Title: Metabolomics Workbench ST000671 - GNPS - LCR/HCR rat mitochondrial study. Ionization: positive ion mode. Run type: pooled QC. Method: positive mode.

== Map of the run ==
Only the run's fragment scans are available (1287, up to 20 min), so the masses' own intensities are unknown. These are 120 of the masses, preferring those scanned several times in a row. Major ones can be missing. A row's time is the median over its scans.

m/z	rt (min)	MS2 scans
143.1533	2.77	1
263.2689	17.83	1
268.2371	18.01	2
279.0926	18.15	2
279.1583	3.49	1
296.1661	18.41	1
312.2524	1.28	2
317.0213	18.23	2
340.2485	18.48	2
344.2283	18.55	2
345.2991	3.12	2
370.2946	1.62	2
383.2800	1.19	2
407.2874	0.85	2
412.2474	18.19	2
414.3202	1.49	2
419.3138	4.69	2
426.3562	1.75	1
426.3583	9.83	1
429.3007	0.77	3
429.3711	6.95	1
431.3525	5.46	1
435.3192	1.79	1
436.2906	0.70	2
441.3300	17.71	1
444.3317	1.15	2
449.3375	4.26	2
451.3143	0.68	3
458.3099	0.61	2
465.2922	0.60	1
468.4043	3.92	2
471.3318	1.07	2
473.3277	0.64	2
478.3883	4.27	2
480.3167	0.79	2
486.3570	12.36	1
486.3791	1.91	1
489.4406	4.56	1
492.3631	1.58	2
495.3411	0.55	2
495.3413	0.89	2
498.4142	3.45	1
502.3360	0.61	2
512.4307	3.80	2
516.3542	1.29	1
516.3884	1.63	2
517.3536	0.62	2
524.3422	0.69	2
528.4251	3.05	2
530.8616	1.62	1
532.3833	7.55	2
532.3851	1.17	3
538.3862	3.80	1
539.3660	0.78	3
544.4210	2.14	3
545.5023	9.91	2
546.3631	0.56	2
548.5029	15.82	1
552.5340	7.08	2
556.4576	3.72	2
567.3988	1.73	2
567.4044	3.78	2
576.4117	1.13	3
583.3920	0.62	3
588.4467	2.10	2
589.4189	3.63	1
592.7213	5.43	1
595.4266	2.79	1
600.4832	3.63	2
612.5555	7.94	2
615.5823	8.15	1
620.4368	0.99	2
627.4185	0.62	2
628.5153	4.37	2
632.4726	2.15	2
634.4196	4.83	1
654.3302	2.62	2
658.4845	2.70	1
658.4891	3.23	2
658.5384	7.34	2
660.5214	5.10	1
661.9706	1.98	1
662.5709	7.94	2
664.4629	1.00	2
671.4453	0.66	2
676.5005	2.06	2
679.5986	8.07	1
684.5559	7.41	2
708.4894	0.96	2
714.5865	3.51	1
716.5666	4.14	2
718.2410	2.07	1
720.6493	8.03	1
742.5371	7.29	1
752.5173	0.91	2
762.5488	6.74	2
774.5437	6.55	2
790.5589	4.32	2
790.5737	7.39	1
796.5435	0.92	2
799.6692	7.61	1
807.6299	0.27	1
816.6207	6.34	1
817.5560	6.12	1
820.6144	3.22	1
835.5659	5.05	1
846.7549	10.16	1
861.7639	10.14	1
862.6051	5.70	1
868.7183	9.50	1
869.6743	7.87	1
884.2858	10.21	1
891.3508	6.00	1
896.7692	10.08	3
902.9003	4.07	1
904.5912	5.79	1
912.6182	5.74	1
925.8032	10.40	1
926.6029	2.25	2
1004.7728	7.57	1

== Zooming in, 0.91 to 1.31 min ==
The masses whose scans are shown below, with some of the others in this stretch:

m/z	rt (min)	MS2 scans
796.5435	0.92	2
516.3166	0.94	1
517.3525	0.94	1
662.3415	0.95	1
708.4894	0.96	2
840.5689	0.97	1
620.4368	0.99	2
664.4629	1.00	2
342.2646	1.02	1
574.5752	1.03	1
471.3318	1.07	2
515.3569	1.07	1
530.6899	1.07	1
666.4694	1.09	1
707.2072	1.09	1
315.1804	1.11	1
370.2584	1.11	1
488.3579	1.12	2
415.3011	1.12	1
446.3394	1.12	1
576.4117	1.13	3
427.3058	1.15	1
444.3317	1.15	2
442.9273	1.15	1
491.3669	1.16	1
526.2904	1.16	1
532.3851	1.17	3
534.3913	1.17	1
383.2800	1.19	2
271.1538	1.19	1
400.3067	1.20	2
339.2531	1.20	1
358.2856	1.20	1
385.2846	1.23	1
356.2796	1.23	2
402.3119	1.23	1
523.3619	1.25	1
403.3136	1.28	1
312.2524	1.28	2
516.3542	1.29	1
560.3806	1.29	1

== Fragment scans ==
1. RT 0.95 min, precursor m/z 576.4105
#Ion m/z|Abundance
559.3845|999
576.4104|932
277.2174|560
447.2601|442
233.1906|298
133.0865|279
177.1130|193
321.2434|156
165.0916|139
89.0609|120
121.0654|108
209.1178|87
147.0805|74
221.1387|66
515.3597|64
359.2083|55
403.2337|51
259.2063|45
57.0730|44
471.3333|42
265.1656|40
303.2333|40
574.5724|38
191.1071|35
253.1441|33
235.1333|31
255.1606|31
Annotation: [M+NH4]+ of C30H54O9, probably Anapoe-X-114, CC(C)(C)CC(C)(C)c1ccc(OCCOCCOCCOCCOCCOCCOCCOCCO)cc1. Estimated probability 0.72. Class: Benzene and substituted derivatives.
Ranked candidates for C30H54O9 [M+NH4]+:
  Anapoe-X-114, CC(C)(C)CC(C)(C)c1ccc(OCCOCCOCCOCCOCCOCCOCCOCCO)cc1 0.72
  CCCCCCCCc1ccc(OCCOCCOCCOCCOCCOCCOCCOCCO)cc1 0.04
  other 0.24
Fragment ions:
  121.0654 = C8H9O+
  133.0865 = C6H13O3+
  147.0805 = C10H11O+
  165.0916 = C10H13O2+
  177.1130 = C8H17O4+
  209.1178 = C12H17O3+
  221.1387 = C10H21O5+
  233.1906 = C16H25O+
  259.2063 = C18H27O+
  277.2174 = C18H29O2+
  359.2083 = C18H31O7+
  403.2337 = C20H35O8+
  447.2601 = C22H39O9+
  471.3333 = C26H47O7+
  515.3597 = C28H51O8+ (loss of C2H7NO)
  559.3845 = C30H55O9+ (loss of NH3)
  576.4104 = C30H58NO9+ precursor

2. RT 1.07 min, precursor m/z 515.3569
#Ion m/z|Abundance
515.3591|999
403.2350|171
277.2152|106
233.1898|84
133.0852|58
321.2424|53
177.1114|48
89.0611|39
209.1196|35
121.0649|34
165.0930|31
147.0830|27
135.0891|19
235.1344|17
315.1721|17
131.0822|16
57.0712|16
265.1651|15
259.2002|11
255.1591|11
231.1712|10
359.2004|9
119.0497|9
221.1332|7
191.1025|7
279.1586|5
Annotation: Tentatively CC(C)(C)CC(C)(C)c1ccc(OCCOCCOCCOCCOCCOCCOCCO)cc1 (C28H50O8, [M+H]+). Estimated probability 0.60. Class: Benzene and substituted derivatives.
Ranked candidates for C28H50O8 [M+H]+:
  CC(C)(C)CC(C)(C)c1ccc(OCCOCCOCCOCCOCCOCCOCCO)cc1 0.60
  other 0.40
Fragment ions:
  119.0497 = C8H7O+
  121.0649 = C8H9O+
  221.1332 = C17H17+
  233.1898 = C16H25O+
  235.1344 = C14H19O3+
  255.1591 = C14H23O4+
  265.1651 = C12H25O6+
  277.2152 = C18H29O2+
  321.2424 = C20H33O3+
  403.2350 = C20H35O8+
  515.3591 = C28H51O8+ precursor

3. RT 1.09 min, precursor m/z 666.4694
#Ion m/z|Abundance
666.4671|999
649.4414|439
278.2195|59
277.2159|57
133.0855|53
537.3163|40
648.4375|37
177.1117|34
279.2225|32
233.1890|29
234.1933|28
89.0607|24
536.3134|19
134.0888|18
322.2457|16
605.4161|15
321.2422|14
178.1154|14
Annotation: Ion formula probably C34H66NO11+. The selected precursor is its M+2 isotope peak. Estimated probability 0.84.

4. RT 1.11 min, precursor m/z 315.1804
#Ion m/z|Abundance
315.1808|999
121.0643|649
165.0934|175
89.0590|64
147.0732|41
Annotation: Composition C16H27O6+; not identified further. May be an in-source fragment. Estimated probability 0.90.
Fragment ions:
  89.0590 = C4H9O2+
  121.0643 = C8H9O+
  315.1808 = C16H27O6+ precursor

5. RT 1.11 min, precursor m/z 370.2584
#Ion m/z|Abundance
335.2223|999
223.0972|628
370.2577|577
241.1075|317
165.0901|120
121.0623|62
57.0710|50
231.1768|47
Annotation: Ion formula probably C20H36NO5+. Estimated probability 0.73.
Fragment ions:
  241.1075 = C12H17O5+
  335.2223 = C20H31O4+ (loss of H2O + NH3)
  370.2577 = C20H36NO5+ precursor

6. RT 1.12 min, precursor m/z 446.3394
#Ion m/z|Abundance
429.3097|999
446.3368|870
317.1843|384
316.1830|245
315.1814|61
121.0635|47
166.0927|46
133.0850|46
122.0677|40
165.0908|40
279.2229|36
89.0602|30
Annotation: Candidate ion formulas, none certain: C26H44N3O3+, score 0.40.

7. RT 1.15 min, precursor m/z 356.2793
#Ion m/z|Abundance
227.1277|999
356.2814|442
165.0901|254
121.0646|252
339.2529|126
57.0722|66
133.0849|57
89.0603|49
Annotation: Composition C20H38NO4+; not identified further. Estimated probability 1.00. Class: Benzene and substituted derivatives.
Fragment ions:
  121.0646 = C8H9O+
  227.1277 = C12H19O4+
  339.2529 = C20H35O4+ (loss of NH3)
  356.2814 = C20H38NO4+ precursor

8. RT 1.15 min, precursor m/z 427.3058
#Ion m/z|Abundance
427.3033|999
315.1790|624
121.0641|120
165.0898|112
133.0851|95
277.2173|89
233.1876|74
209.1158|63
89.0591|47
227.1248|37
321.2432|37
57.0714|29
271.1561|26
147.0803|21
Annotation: [M+H]+ of C24H42O6, probably CC(C)(C)CC(C)(C)c1ccc(OCCOCCOCCOCCOCCO)cc1. Estimated probability 0.71. Class: Benzene and substituted derivatives.
Ranked candidates for C24H42O6 [M+H]+:
  CC(C)(C)CC(C)(C)c1ccc(OCCOCCOCCOCCOCCO)cc1 0.71
  other 0.29
Fragment ions:
  121.0641 = C8H9O+
  277.2173 = C18H29O2+
  315.1790 = C16H27O6+
  321.2432 = C20H33O3+
  427.3033 = C24H43O6+ precursor

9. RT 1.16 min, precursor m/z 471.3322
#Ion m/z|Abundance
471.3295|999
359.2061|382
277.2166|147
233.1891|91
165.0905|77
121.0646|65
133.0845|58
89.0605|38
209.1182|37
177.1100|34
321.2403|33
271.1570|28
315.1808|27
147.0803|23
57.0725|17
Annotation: Tentatively CC(C)(C)CC(C)(C)c1ccc(OCCOCCOCCOCCOCCOCCO)cc1 (C26H46O7, [M+H]+). Estimated probability 0.69.
Ranked candidates for C26H46O7 [M+H]+:
  CC(C)(C)CC(C)(C)c1ccc(OCCOCCOCCOCCOCCOCCO)cc1 0.69
  other 0.31
Fragment ions:
  121.0646 = C8H9O+
  147.0803 = C10H11O+
  165.0905 = C10H13O2+
  209.1182 = C12H17O3+
  233.1891 = C16H25O+
  277.2166 = C18H29O2+
  315.1808 = C16H27O6+
  359.2061 = C18H31O7+
  471.3295 = C26H47O7+ precursor

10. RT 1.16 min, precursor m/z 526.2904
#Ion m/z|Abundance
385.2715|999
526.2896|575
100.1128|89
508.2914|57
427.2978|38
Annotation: lysophosphatidylethanolamine; LPE 22:6; C27H44NO7P; [M+H]+.
Fragment ions:
  100.1128 = C6H14N+
  526.2896 = C27H45NO7P+ precursor

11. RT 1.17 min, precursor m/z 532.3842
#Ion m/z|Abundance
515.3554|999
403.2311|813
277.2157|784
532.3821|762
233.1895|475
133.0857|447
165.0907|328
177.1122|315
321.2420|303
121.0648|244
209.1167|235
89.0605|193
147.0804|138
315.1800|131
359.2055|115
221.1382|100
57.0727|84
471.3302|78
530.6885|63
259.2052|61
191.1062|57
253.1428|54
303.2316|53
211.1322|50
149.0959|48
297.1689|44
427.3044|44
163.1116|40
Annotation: C28H54NO8+; most likely C28H50O8 as [M+NH4]+. No structure assigned. Estimated probability 0.96. Class: Benzene and substituted derivatives.
Ranked candidates for C28H50O8 [M+NH4]+:
  CC(C)(C)CC(C)(C)c1ccc(OCCOCCOCCOCCOCCOCCOCCO)cc1 0.57
  CCCCCC(C)(C)c1ccc(OCCOCCOCCOCCOCCOCCOCCO)cc1 0.03
  other 0.40
Fragment ions:
  121.0648 = C8H9O+
  147.0804 = C10H11O+
  149.0959 = C10H13O+
  163.1116 = C11H15O+
  165.0907 = C10H13O2+
  191.1062 = C12H15O2+
  209.1167 = C12H17O3+
  211.1322 = C12H19O3+
  233.1895 = C16H25O+
  253.1428 = C14H21O4+
  259.2052 = C18H27O+
  277.2157 = C18H29O2+
  315.1800 = C16H27O6+
  359.2055 = C18H31O7+
  403.2311 = C20H35O8+
  427.3044 = C24H43O6+
  471.3302 = C26H47O7+ (loss of C2H7NO)
  515.3554 = C28H51O8+ (loss of NH3)
  532.3821 = C28H54NO8+ precursor

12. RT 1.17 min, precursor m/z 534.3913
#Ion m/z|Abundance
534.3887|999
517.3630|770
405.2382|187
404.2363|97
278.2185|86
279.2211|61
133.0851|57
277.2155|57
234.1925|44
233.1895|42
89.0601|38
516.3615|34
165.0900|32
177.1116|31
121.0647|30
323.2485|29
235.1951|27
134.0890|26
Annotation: Ion formula probably C28H54NO8+. The selected precursor is its M+2 isotope peak. Estimated probability 0.78.

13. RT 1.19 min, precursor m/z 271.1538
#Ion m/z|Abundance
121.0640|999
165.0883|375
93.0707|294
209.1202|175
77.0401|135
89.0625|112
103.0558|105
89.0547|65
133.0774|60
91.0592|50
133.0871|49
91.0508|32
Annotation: Tentatively 2-[2-[2-(2-phenoxyethoxy)ethoxy]ethoxy]ethanol, OCCOCCOCCOCCOc1ccccc1 (C14H22O5, [M+H]+). A better scan would help confirm this. Estimated probability 0.60.
Ranked candidates for C14H22O5 [M+H]+:
  2-[2-[2-(2-phenoxyethoxy)ethoxy]ethoxy]ethanol, OCCOCCOCCOCCOc1ccccc1 0.60
  other 0.40
Fragment ions:
  93.0707 = C7H9+
  121.0640 = C8H9O+

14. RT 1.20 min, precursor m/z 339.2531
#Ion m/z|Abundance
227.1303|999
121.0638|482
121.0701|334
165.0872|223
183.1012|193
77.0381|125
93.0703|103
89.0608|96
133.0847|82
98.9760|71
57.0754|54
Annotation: Composition C20H35O4+; not identified further. A better scan would help confirm this. Much of the strong signal is not assigned to this ion.

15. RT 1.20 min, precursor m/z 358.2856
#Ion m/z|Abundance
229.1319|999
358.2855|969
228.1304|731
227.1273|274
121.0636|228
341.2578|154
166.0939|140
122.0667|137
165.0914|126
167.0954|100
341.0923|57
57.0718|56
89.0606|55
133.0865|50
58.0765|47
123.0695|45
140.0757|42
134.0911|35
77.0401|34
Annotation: Ion formula probably C20H38NO4+. The selected precursor is its M+2 isotope peak. Estimated probability 0.87.

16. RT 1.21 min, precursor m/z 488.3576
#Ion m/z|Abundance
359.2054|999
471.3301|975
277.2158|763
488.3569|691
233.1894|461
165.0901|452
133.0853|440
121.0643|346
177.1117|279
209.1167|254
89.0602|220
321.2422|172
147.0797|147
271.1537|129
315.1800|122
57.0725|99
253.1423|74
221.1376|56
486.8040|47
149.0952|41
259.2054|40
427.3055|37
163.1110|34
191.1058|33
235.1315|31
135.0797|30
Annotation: Tentatively CC(C)(C)CC(C)(C)c1ccc(OCCOCCOCCOCCOCCOCCO)cc1 or a related isomer (C26H46O7, [M+NH4]+). Estimated probability 0.53. Class: Benzene and substituted derivatives.
Ranked candidates for C26H46O7 [M+NH4]+:
  CC(C)(C)CC(C)(C)c1ccc(OCCOCCOCCOCCOCCOCCO)cc1 0.45
  other 0.55
Fragment ions:
  121.0643 = C8H9O+
  147.0797 = C10H11O+
  149.0952 = C10H13O+
  165.0901 = C10H13O2+
  209.1167 = C12H17O3+
  233.1894 = C16H25O+
  253.1423 = C14H21O4+
  271.1537 = C14H23O5+
  315.1800 = C16H27O6+
  359.2054 = C18H31O7+
  471.3301 = C26H47O7+ (loss of NH3)
  488.3569 = C26H50NO7+ precursor

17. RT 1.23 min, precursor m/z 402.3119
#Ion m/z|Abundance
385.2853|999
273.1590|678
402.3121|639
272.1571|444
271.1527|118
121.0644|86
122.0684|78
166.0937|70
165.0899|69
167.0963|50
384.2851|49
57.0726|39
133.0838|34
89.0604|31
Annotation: Ion formula probably C22H42NO5+. The selected precursor is its M+2 isotope peak.

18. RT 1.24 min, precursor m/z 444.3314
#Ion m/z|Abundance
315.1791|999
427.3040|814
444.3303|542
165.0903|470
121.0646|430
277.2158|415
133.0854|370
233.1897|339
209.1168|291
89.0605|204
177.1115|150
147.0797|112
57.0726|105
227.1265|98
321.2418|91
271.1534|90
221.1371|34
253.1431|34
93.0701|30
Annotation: Comes out with scan 8, and the two masses fit one molecule, C24H42O6, as [M+H]+ there and [M+NH4]+ here. So this ion is probably C24H46NO6+.
Ranked candidates for C24H42O6 [M+NH4]+:
  CC(C)(C)CC(C)(C)c1ccc(OCCOCCOCCOCCOCCO)cc1 0.57
  CCCCCC(C)(C)c1ccc(OCCOCCOCCOCCOCCO)cc1 0.05
  other 0.38
Fragment ions:
  121.0646 = C8H9O+
  147.0797 = C10H11O+
  165.0903 = C10H13O2+
  209.1168 = C12H17O3+
  227.1265 = C12H19O4+
  233.1897 = C16H25O+
  271.1534 = C14H23O5+
  315.1791 = C16H27O6+
  427.3040 = C24H43O6+ (loss of NH3)
  444.3303 = C24H46NO6+ precursor

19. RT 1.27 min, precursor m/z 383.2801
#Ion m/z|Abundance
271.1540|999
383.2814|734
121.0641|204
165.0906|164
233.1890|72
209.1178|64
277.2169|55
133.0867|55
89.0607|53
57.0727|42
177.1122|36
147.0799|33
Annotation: [M+H]+ of C22H38O5, probably Triton X-45(n=4), CC(C)(C)CC(C)(C)c1ccc(OCCOCCOCCOCCO)cc1. Estimated probability 0.73.
Ranked candidates for C22H38O5 [M+H]+:
  Triton X-45(n=4), CC(C)(C)CC(C)(C)c1ccc(OCCOCCOCCOCCO)cc1 0.73
  other 0.27
Fragment ions:
  121.0641 = C8H9O+
  165.0906 = C10H13O2+
  209.1178 = C12H17O3+
  233.1890 = C16H25O+
  271.1540 = C14H23O5+
  277.2169 = C18H29O2+
  383.2814 = C22H39O5+ precursor

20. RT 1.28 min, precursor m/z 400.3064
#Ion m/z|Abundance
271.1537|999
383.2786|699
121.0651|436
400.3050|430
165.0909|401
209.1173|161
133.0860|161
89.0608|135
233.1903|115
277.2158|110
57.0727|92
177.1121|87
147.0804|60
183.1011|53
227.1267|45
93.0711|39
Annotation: [M+NH4]+ of C22H38O5, probably Triton X-45(n=4), CC(C)(C)CC(C)(C)c1ccc(OCCOCCOCCOCCO)cc1. Estimated probability 0.79. Class: Benzene and substituted derivatives.
Ranked candidates for C22H38O5 [M+NH4]+:
  Triton X-45(n=4), CC(C)(C)CC(C)(C)c1ccc(OCCOCCOCCOCCO)cc1 0.79
  other 0.21
Fragment ions:
  121.0651 = C8H9O+
  147.0804 = C10H11O+
  165.0909 = C10H13O2+
  183.1011 = C10H15O3+
  209.1173 = C12H17O3+
  227.1267 = C12H19O4+
  271.1537 = C14H23O5+
  383.2786 = C22H39O5+ (loss of NH3)
  400.3050 = C22H42NO5+ precursor

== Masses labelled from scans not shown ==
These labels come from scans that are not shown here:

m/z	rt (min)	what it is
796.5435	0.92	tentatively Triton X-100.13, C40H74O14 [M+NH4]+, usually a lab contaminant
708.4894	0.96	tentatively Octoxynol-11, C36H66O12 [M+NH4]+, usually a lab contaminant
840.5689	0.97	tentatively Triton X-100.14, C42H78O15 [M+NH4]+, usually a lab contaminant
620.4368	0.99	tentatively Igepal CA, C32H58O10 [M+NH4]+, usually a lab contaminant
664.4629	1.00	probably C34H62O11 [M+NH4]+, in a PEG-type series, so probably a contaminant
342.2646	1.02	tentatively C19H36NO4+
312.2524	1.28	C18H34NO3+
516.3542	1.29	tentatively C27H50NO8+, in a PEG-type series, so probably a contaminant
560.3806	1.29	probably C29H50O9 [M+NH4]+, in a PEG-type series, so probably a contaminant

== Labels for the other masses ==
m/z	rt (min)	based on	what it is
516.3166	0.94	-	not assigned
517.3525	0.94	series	likely an ethoxylated polymer, in a series 44.026 Da apart in neutral mass
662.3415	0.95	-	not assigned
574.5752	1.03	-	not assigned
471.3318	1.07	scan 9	tentatively CC(C)(C)CC(C)(C)c1ccc(OCCOCCOCCOCCOCCOCCO)cc1, C26H46O7 [M+H]+, usually a lab contaminant
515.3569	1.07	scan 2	tentatively CC(C)(C)CC(C)(C)c1ccc(OCCOCCOCCOCCOCCOCCOCCO)cc1, C28H50O8 [M+H]+, usually a lab contaminant
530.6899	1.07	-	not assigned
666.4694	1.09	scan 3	perhaps an isotope peak of C34H66NO11+
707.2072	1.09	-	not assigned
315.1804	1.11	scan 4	probably C16H27O6+
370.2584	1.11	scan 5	tentatively C20H36NO5+, in a PEG-type series, so probably a contaminant
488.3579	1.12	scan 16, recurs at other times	tentatively CC(C)(C)CC(C)(C)c1ccc(OCCOCCOCCOCCOCCOCCO)cc1 or an isomer, C26H46O7 [M+NH4]+, usually a lab contaminant (perhaps background, or a peak's tail)
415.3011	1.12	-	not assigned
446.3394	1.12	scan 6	not assigned
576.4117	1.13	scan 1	likely Anapoe-X-114, C30H54O9 [M+NH4]+, usually a lab contaminant
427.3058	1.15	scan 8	likely CC(C)(C)CC(C)(C)c1ccc(OCCOCCOCCOCCOCCO)cc1, C24H42O6 [M+H]+, usually a lab contaminant
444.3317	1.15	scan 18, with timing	probably [M+NH4]+ of the molecule that gives 427.3058 (likely CC(C)(C)CC(C)(C)c1ccc(OCCOCCOCCOCCOCCO)cc1), usually a lab contaminant
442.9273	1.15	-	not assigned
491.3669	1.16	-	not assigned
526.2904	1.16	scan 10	LPE 22:6, C27H44NO7P [M+H]+
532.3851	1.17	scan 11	probably C28H50O8 [M+NH4]+, in a PEG-type series, so probably a contaminant
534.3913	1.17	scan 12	perhaps an isotope peak of C28H54NO8+
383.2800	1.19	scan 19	likely Triton X-45(n=4), C22H38O5 [M+H]+, usually a lab contaminant
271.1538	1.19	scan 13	tentatively 2-[2-[2-(2-phenoxyethoxy)ethoxy]ethoxy]ethanol, C14H22O5 [M+H]+, usually a lab contaminant
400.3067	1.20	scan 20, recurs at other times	likely Triton X-45(n=4), C22H38O5 [M+NH4]+, usually a lab contaminant (perhaps background, or a peak's tail)
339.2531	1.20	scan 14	probably C20H35O4+ (the spectrum may be mixed), in a PEG-type series, so probably a contaminant
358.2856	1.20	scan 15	perhaps an isotope peak of C20H38NO4+
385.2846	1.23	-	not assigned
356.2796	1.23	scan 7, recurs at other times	C20H38NO4+ (perhaps background, or a peak's tail)
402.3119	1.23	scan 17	perhaps an isotope peak of C22H42NO5+
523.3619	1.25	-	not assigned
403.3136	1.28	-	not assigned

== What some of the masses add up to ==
- At 1.15 min, 2 masses probably come from one molecule, likely CC(C)(C)CC(C)(C)c1ccc(OCCOCCOCCOCCOCCO)cc1 (C24H42O6), usually a lab contaminant: 427.3058 [M+H]+ and 444.3317 [M+NH4]+.